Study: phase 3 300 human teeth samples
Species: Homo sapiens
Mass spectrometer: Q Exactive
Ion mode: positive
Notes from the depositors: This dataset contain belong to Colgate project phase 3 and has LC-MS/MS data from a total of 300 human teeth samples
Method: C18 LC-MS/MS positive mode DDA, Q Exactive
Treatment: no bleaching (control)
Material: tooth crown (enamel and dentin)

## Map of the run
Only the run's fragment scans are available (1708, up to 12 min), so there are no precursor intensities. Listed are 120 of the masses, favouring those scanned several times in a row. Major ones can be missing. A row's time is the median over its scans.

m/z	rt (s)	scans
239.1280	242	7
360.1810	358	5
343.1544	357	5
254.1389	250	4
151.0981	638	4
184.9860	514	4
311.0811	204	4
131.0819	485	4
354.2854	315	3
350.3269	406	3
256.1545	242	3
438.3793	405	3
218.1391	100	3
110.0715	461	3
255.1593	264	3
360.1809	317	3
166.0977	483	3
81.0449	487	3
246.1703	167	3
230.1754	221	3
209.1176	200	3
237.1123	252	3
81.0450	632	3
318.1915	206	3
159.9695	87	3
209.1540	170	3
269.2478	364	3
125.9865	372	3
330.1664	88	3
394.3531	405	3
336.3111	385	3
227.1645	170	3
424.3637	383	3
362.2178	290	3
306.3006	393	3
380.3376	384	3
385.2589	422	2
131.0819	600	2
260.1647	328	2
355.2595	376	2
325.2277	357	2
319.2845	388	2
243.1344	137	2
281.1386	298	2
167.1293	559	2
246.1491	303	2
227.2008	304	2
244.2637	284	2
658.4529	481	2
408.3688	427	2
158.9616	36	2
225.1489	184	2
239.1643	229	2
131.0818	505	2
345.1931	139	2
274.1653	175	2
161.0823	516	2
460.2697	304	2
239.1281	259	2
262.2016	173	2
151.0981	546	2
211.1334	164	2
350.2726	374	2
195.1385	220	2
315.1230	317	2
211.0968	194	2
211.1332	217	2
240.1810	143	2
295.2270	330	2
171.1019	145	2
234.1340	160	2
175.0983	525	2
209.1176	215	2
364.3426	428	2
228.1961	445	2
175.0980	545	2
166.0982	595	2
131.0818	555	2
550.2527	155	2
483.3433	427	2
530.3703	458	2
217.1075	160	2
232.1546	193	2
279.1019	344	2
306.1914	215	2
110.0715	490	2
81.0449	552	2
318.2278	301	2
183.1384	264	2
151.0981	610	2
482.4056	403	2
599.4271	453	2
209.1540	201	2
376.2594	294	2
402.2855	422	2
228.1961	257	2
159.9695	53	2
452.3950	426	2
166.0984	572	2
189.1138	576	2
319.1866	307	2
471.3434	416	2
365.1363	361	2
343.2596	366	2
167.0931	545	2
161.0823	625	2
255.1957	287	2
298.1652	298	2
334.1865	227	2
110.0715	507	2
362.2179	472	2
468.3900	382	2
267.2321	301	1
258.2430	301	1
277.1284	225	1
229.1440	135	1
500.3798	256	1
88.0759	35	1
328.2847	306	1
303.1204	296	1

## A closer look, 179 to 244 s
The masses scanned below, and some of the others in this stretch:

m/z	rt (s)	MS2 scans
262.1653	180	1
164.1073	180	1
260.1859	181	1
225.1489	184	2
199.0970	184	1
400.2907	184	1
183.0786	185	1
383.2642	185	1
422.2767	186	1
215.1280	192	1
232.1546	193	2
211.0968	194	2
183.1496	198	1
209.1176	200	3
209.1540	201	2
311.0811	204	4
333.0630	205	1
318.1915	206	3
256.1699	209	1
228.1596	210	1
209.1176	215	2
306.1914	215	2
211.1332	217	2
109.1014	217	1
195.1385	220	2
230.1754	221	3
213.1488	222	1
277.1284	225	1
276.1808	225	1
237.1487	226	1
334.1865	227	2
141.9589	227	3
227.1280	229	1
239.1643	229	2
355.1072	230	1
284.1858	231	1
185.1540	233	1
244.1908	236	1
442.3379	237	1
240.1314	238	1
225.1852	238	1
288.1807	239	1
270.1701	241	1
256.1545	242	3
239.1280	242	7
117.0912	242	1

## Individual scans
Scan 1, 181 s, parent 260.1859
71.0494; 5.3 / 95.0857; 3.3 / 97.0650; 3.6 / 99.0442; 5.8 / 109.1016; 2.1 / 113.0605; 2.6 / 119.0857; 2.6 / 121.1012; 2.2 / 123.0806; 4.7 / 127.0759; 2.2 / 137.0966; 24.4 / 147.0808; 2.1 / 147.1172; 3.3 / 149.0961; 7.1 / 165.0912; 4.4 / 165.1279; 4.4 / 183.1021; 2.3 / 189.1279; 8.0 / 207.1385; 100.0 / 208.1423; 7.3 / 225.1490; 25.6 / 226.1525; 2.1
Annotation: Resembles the [M+NH4]+ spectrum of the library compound (CC(C)(O)C1CC=C(CCO)C(O)C1, m/z 218.1751); the precursor differs by +C2H2O. Ion C13H26NO4+, neutral C13H22O4. The scaffold is a hypothesis.
Annotated peaks: 95.0857 C7H11+ | 97.0650 C6H9O+ | 119.0857 C9H11+ | 121.1012 C9H13+ | 123.0806 C8H11O+ | 137.0966 C9H13O+ | 147.0808 C10H11O+ | 147.1172 C11H15+ | 149.0961 C10H13O+ | 165.0912 C10H13O2+ | 165.1279 C11H17O+ | 189.1279 C13H17O+ | 207.1385 C13H19O2+ | 225.1490 C13H21O3+

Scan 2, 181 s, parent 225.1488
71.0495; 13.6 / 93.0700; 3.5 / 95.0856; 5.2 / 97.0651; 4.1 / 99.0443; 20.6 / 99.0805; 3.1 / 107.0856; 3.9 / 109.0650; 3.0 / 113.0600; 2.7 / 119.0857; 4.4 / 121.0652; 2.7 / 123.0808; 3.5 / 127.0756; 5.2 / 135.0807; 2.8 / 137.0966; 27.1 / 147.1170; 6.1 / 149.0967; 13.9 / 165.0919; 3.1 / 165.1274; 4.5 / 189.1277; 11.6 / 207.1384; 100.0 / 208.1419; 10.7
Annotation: Appears at about the same time as scan 1, and the two masses fit one molecule, C13H22O4, as [M+NH4]+ there and [M+H-H2O]+ here. That would make the ion C13H21O3+.
Annotated peaks: 71.0495 C4H7O+ | 95.0856 C7H11+ | 97.0651 C6H9O+ | 99.0443 C5H7O2+ | 119.0857 C9H11+ | 127.0756 C7H11O2+ | 137.0966 C9H13O+ | 147.1170 C11H15+ | 149.0967 C10H13O+ | 165.1274 C11H17O+ | 189.1277 C13H17O+ | 207.1384 C13H19O2+

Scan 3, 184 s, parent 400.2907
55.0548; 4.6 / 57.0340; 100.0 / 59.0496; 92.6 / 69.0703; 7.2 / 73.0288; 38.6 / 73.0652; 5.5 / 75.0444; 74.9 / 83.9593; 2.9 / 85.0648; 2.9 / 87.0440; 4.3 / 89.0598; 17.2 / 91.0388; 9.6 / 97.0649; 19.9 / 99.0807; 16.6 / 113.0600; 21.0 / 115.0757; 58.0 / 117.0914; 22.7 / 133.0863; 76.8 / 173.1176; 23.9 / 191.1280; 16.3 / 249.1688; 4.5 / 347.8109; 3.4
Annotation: Likely formula C18H38O8 ([M+NH4]+, ion C18H42NO8+). (p = 0.98). Likely class: Organooxygen compounds.
Annotated peaks: 55.0548 C4H7+ | 57.0340 C3H5O+ | 59.0496 C3H7O+ | 69.0703 C5H9+ | 73.0288 C3H5O2+ | 73.0652 C4H9O+ | 75.0444 C3H7O2+ | 87.0440 C4H7O2+ | 89.0598 C4H9O2+ | 91.0388 C3H7O3+ | 97.0649 C6H9O+ | 99.0807 C6H11O+ | 113.0600 C6H9O2+ | 115.0757 C6H11O2+ | 117.0914 C6H13O2+ | 133.0863 C6H13O3+ | 173.1176 C9H17O3+ | 191.1280 C9H19O4+

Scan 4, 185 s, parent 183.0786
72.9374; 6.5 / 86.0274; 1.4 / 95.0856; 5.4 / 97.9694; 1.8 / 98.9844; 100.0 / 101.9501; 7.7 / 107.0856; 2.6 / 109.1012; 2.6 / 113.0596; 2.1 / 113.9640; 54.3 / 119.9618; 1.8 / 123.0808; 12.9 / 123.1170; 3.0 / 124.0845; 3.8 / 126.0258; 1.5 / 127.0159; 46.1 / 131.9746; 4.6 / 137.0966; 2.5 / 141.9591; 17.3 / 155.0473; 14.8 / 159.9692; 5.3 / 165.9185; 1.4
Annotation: [M+H]+ of C6H15O4P; a weak lead is Triethyl phosphate, CCOP(=O)(OCC)OCC or something close to it. (p = 0.66).
Candidates for C6H15O4P [M+H]+, with the chance of each: Triethyl phosphate, CCOP(=O)(OCC)OCC: 0.18 | not listed: 0.82
Annotated peaks: 98.9844 H4O4P+ | 127.0159 C2H8O4P+ | 155.0473 C4H12O4P+

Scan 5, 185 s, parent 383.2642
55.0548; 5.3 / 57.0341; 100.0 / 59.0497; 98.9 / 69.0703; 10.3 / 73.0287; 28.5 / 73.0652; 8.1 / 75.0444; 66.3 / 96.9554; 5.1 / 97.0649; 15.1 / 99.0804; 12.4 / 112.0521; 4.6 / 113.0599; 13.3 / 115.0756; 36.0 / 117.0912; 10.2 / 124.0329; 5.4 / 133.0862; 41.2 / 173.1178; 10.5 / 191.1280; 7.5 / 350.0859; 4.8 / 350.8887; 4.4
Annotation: Appears at about the same time as scan 3, and together they fit one molecule, C18H38O8, as [M+NH4]+ there and [M+H]+ here. So this ion is probably C18H39O8+.
Annotated peaks: 55.0548 C4H7+ | 57.0341 C3H5O+ | 59.0497 C3H7O+ | 69.0703 C5H9+ | 73.0287 C3H5O2+ | 73.0652 C4H9O+ | 75.0444 C3H7O2+ | 97.0649 C6H9O+ | 99.0804 C6H11O+ | 113.0599 C6H9O2+ | 115.0756 C6H11O2+ | 117.0912 C6H13O2+ | 133.0862 C6H13O3+ | 173.1178 C9H17O3+ | 191.1280 C9H19O4+

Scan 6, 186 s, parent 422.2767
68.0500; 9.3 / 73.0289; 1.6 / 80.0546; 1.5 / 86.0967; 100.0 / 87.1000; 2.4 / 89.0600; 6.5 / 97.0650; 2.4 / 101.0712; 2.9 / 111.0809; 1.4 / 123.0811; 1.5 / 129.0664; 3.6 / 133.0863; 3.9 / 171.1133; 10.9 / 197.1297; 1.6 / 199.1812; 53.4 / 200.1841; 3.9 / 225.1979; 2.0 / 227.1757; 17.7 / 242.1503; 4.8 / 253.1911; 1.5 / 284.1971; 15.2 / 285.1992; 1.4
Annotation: Best ion formula, uncertain: C20H40NO8+. A better scan would help confirm this. (p = 0.73).
Annotated peaks: 89.0600 C4H9O2+

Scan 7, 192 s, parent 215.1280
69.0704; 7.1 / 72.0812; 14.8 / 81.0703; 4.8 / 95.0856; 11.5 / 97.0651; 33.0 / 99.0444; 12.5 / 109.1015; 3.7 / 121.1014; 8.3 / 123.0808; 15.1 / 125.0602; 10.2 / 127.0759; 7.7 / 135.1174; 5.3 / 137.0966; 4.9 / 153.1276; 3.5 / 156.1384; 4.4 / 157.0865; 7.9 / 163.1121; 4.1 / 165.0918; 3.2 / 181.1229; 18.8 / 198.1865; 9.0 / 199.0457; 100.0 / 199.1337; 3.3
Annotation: Best ion formula, uncertain: C11H19O4+. Much of the strong signal is not assigned to this ion.

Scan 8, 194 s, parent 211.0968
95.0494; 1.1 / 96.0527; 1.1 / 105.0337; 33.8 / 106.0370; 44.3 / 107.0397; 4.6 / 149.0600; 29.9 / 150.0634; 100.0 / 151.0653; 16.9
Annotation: Ion formula C11H15O4+; adduct and structure open. Much of the strong signal is not assigned to this ion.

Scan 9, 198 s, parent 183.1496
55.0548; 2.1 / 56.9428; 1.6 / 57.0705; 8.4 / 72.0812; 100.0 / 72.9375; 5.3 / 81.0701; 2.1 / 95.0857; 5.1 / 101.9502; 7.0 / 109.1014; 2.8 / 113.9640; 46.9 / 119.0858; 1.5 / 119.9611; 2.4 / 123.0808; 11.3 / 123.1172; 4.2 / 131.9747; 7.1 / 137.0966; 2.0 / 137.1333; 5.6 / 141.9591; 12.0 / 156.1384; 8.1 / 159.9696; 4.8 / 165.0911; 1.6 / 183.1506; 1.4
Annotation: Likely formula C10H18N2O ([M+H]+, ion C10H19N2O+). (p = 0.94).
Annotated peaks: 57.0705 C4H9+ | 72.0812 C4H10N+ | 95.0857 C7H11+ | 123.0808 C8H11O+ | 123.1172 C9H15+ | 156.1384 C9H18NO+ | 183.1506 precursor

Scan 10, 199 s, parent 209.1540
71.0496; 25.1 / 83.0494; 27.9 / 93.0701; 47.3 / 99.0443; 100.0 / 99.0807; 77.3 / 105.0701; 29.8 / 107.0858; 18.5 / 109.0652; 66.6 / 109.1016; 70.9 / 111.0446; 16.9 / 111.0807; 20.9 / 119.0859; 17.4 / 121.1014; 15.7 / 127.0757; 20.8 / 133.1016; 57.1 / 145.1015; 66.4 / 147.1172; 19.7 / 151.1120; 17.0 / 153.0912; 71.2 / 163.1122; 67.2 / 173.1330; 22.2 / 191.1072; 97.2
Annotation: Likely formula C13H20O2 ([M+H]+, ion C13H21O2+). (p = 0.85).
Annotated peaks: 71.0496 C4H7O+ | 83.0494 C5H7O+ | 93.0701 C7H9+ | 99.0443 C5H7O2+ | 99.0807 C6H11O+ | 105.0701 C8H9+ | 107.0858 C8H11+ | 109.0652 C7H9O+ | 109.1016 C8H13+ | 111.0446 C6H7O2+ | 111.0807 C7H11O+ | 119.0859 C9H11+ | 121.1014 C9H13+ | 127.0757 C7H11O2+ | 133.1016 C10H13+ | 145.1015 C11H13+ | 147.1172 C11H15+ | 151.1120 C10H15O+ | 153.0912 C9H13O2+ | 163.1122 C11H15O+ | 173.1330 C13H17+

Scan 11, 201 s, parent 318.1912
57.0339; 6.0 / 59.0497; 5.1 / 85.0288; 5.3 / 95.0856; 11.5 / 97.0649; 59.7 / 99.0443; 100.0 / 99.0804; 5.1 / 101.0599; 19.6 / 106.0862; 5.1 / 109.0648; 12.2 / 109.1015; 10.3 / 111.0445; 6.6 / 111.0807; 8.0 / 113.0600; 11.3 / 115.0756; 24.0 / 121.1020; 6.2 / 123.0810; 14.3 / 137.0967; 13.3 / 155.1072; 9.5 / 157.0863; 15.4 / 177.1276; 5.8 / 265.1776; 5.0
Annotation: Likely formula C15H24O6 ([M+NH4]+, ion C15H28NO6+). (p = 0.87).
Candidates for C15H24O6 [M+NH4]+, with the chance of each: CC=COC1C(C2COC(C)(C)O2)OC2OC(C)(C)OC21: 0.11 | not listed: 0.89
Annotated peaks: 57.0339 C3H5O+ | 59.0497 C3H7O+ | 85.0288 C4H5O2+ | 95.0856 C7H11+ | 97.0649 C6H9O+ | 99.0443 C5H7O2+ | 99.0804 C6H11O+ | 101.0599 C5H9O2+ | 109.0648 C7H9O+ | 109.1015 C8H13+ | 111.0445 C6H7O2+ | 111.0807 C7H11O+ | 113.0600 C6H9O2+ | 115.0756 C6H11O2+ | 121.1020 C9H13+ | 123.0810 C8H11O+ | 137.0967 C9H13O+ | 155.1072 C9H15O2+ | 157.0863 C8H13O3+ | 177.1276 C12H17O+

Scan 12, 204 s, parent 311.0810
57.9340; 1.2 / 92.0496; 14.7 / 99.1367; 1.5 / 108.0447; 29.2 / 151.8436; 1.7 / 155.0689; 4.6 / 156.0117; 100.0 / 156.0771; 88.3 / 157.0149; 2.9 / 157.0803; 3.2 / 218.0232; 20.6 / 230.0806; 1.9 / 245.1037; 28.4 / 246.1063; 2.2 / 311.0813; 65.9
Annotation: [M+H]+, C12H14N4O4S, COc1cc(NS(=O)(=O)c2ccc(N)cc2)nc(OC)n1, Sulfadimethoxine [level 2] Ambiguous: Sulfadoxine (COc1ncnc(NS(=O)(=O)c2ccc(N)cc2)c1OC) fits too. Class: Benzenoids > Benzene and substituted derivatives.
Annotated peaks: 92.0496 C6H6N+ | 108.0447 C6H6NO+ | 156.0117 C6H6NO2S+ | 156.0771 C6H10N3O2+ | 218.0232 C6H8N3O4S+ | 245.1037 C12H13N4O2+ | 311.0813 precursor

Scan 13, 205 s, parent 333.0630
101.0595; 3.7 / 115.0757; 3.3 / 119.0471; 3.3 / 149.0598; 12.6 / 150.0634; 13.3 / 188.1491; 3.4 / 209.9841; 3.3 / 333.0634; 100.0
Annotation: Elutes with scan 12, and together they fit one molecule, C12H14N4O4S, as [M+H]+ there and [M+Na]+ here. [M+Na]+ of C12H14N4O4S, probably Sulfadimethoxine, COc1cc(NS(=O)(=O)c2ccc(N)cc2)nc(OC)n1. (p = 0.74). Likely class: Benzene and substituted derivatives. This ion alone may not settle the call.
Annotated peaks: 101.0595 C5H9O2+ | 115.0757 C6H11O2+ | 119.0471 C6H8NaO+ | 149.0598 C9H9O2+ | 150.0634 C5H9N3NaO+ | 209.9841 C6H5NNaO4S+ | 333.0634 precursor

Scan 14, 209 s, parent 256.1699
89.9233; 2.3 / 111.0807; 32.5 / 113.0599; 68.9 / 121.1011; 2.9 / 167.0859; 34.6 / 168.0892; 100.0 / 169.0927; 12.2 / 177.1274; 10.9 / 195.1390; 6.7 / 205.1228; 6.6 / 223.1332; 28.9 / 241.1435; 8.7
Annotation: Best ion formula, uncertain: C17H22NO+. Much of the strong signal is not assigned to this ion.

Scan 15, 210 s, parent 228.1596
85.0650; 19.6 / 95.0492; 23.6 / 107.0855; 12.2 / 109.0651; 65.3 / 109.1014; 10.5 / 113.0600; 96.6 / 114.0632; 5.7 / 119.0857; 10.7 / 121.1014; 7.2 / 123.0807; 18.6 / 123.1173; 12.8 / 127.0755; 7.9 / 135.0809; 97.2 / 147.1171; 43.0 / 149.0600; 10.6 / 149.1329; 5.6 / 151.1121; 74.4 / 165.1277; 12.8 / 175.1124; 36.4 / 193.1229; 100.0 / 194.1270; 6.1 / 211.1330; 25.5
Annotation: Ion formula C12H22NO3+; adduct and structure open. (p = 1.00).
Annotated peaks: 85.0650 C5H9O+ | 95.0492 C6H7O+ | 107.0855 C8H11+ | 109.0651 C7H9O+ | 109.1014 C8H13+ | 113.0600 C6H9O2+ | 119.0857 C9H11+ | 121.1014 C9H13+ | 123.0807 C8H11O+ | 123.1173 C9H15+ | 127.0755 C7H11O2+ | 135.0809 C9H11O+ | 147.1171 C11H15+ | 149.1329 C11H17+ | 151.1121 C10H15O+ | 165.1277 C11H17O+ | 175.1124 C12H15O+ | 193.1229 C12H17O2+ | 211.1330 C12H19O3+

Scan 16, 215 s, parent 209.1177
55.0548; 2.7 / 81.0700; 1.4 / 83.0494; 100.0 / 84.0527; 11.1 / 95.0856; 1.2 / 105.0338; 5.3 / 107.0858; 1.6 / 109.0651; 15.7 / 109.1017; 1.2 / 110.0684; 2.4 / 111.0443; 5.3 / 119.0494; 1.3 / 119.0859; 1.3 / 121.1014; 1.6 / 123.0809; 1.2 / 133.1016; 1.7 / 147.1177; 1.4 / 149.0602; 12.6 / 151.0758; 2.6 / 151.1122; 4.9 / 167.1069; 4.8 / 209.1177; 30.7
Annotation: Ion formula C12H17O3+; adduct and structure open. (p = 0.99).
Annotated peaks: 83.0494 C5H7O+ | 105.0338 C7H5O+ | 109.0651 C7H9O+ | 111.0443 C6H7O2+ | 149.0602 C9H9O2+ | 151.1122 C10H15O+ | 167.1069 C10H15O2+ | 209.1177 precursor

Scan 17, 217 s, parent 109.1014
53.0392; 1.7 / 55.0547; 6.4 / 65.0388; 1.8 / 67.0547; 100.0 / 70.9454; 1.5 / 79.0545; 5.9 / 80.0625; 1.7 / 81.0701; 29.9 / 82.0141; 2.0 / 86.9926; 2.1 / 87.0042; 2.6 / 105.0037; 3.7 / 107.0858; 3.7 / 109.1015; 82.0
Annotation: Ion formula C8H13+; adduct and structure open. (p = 1.00).
Annotated peaks: 55.0547 C4H7+ | 67.0547 C5H7+ | 79.0545 C6H7+ | 81.0701 C6H9+ | 109.1015 precursor

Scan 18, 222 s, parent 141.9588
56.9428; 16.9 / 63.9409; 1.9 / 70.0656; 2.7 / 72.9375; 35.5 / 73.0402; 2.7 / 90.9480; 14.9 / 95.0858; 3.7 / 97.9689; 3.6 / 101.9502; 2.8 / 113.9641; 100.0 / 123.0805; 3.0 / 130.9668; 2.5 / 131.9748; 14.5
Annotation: Likely inorganic or metal-containing ion. (p = 0.80)

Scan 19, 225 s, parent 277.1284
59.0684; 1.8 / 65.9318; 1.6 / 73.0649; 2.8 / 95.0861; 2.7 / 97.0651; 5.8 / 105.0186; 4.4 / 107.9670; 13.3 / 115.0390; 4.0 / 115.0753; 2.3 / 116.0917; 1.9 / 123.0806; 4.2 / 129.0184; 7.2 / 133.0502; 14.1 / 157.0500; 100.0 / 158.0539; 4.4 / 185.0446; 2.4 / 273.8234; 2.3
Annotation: C12H20O7, seen as [M+H]+; assigned to Triethyl citrate, CCOC(=O)CC(O)(CC(=O)OCC)C(=O)OCC. (p = 0.91). Likely class: Carboxylic acids and derivatives.
Candidates for C12H20O7 [M+H]+, with the chance of each: Triethyl citrate, CCOC(=O)CC(O)(CC(=O)OCC)C(=O)OCC: 0.91 | not listed: 0.09
Annotated peaks: 97.0651 C6H9O+ | 105.0186 C3H5O4+ | 123.0806 C8H11O+ | 129.0184 C5H5O4+ | 133.0502 C5H9O4+ | 157.0500 C7H9O4+

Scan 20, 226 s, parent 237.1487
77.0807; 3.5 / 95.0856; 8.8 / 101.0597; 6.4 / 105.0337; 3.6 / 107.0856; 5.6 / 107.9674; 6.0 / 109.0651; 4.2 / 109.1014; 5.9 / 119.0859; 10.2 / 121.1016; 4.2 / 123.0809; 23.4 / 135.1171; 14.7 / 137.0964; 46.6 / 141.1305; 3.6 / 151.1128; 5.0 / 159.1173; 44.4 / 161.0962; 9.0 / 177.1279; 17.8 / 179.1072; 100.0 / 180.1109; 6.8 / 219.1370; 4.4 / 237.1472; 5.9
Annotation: Ion formula C14H21O3+; adduct and structure open. (p = 1.00).
Annotated peaks: 95.0856 C7H11+ | 101.0597 C5H9O2+ | 107.0856 C8H11+ | 109.0651 C7H9O+ | 109.1014 C8H13+ | 119.0859 C9H11+ | 121.1016 C9H13+ | 123.0809 C8H11O+ | 135.1171 C10H15+ | 137.0964 C9H13O+ | 151.1128 C10H15O+ | 159.1173 C12H15+ | 161.0962 C11H13O+ | 177.1279 C12H17O+ | 179.1072 C11H15O2+ | 237.1472 precursor

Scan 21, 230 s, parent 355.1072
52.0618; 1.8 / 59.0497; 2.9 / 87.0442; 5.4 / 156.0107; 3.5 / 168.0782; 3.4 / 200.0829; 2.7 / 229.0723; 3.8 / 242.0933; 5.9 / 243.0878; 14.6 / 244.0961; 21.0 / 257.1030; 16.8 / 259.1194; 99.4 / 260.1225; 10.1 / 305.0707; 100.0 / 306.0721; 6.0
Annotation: Likely formula C14H18N4O5S ([M+H]+, ion C14H19N4O5S+). (p = 0.96).
Annotated peaks: 87.0442 C4H7O2+ | 242.0933 C13H12N3O2+ | 243.0878 C12H11N4O2+ | 244.0961 C12H12N4O2+• | 257.1030 C13H13N4O2+ | 259.1194 C13H15N4O2+ | 305.0707 C13H13N4O3S+

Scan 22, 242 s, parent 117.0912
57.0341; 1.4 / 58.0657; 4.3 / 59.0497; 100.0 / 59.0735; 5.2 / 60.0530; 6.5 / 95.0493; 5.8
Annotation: Ion formula C6H13O2+; adduct and structure open. (p = 1.00).
Annotated peaks: 59.0497 C3H7O+

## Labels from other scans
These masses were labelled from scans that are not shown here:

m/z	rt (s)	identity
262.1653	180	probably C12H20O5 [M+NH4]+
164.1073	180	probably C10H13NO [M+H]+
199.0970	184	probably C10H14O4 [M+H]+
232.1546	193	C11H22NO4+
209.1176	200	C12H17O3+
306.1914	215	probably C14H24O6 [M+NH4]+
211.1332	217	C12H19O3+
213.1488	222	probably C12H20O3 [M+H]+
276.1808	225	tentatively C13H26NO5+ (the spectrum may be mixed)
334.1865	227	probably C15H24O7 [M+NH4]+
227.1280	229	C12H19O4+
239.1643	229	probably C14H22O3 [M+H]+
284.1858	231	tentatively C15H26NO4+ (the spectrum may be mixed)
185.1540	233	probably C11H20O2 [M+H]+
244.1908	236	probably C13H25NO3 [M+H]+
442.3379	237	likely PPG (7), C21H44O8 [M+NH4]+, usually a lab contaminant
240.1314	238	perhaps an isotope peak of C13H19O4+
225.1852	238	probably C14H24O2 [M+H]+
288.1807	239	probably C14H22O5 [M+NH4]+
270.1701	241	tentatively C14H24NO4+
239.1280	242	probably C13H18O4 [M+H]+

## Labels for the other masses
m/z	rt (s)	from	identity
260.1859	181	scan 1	probably C13H22O4 [M+NH4]+
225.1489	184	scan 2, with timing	probably [M+H-H2O]+ of the molecule that gives 260.1859 (C13H22O4)
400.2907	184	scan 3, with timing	probably [M+NH4]+ of the molecule that gives 383.2642 (C18H38O8)
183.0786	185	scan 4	tentatively Triethyl phosphate or an isomer, C6H15O4P [M+H]+, usually a lab contaminant
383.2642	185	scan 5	probably C18H38O8 [M+H]+
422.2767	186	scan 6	tentatively C20H40NO8+
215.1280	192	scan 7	tentatively C11H19O4+ (the spectrum may be mixed)
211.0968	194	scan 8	probably C11H15O4+ (the spectrum may be mixed)
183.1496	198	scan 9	probably C10H18N2O [M+H]+
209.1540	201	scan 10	probably C13H20O2 [M+H]+
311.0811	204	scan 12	putatively Sulfadimethoxine or an isomer, C12H14N4O4S [M+H]+, often an added standard
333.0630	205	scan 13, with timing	probably [M+Na]+ of the molecule that gives 311.0811 (putatively Sulfadimethoxine or an isomer), often an added standard
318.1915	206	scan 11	probably C15H24O6 [M+NH4]+
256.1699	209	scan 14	tentatively C17H22NO+ (the spectrum may be mixed)
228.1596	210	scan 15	C12H22NO3+
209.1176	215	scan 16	C12H17O3+
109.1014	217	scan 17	C8H13+
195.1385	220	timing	probably [M+H-H2O]+ of the molecule that gives 213.1488 (C12H20O3)
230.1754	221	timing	probably [M+NH4]+ of the molecule that gives 213.1488 (C12H20O3)
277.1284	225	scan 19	Triethyl citrate, C12H20O7 [M+H]+, usually a lab contaminant
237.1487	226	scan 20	C14H21O3+
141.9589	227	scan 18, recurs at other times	probably an inorganic or metal-containing ion (perhaps background, or a peak's tail)
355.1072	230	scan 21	probably C14H18N4O5S [M+H]+
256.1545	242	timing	probably [M+NH4]+ of the molecule that gives 239.1280 (C13H18O4)
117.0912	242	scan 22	C6H13O2+

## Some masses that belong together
- At 181 s, 2 masses probably come from one molecule, C13H22O4: 260.1859 [M+NH4]+ and 225.1489 [M+H-H2O]+.
- At 185 s, 2 masses probably come from one molecule, C18H38O8: 383.2642 [M+H]+ and 400.2907 [M+NH4]+.
- At 204 s, 2 masses probably come from one molecule, putatively Sulfadimethoxine or an isomer (C12H14N4O4S), often an added standard: 311.0811 [M+H]+ and 333.0630 [M+Na]+.
- At 222 s, 3 masses probably come from one molecule, C12H20O3: 213.1488 [M+H]+, 230.1754 [M+NH4]+ and 195.1385 [M+H-H2O]+.
- At 242 s, 2 masses probably come from one molecule, C13H18O4: 239.1280 [M+H]+ and 256.1545 [M+NH4]+.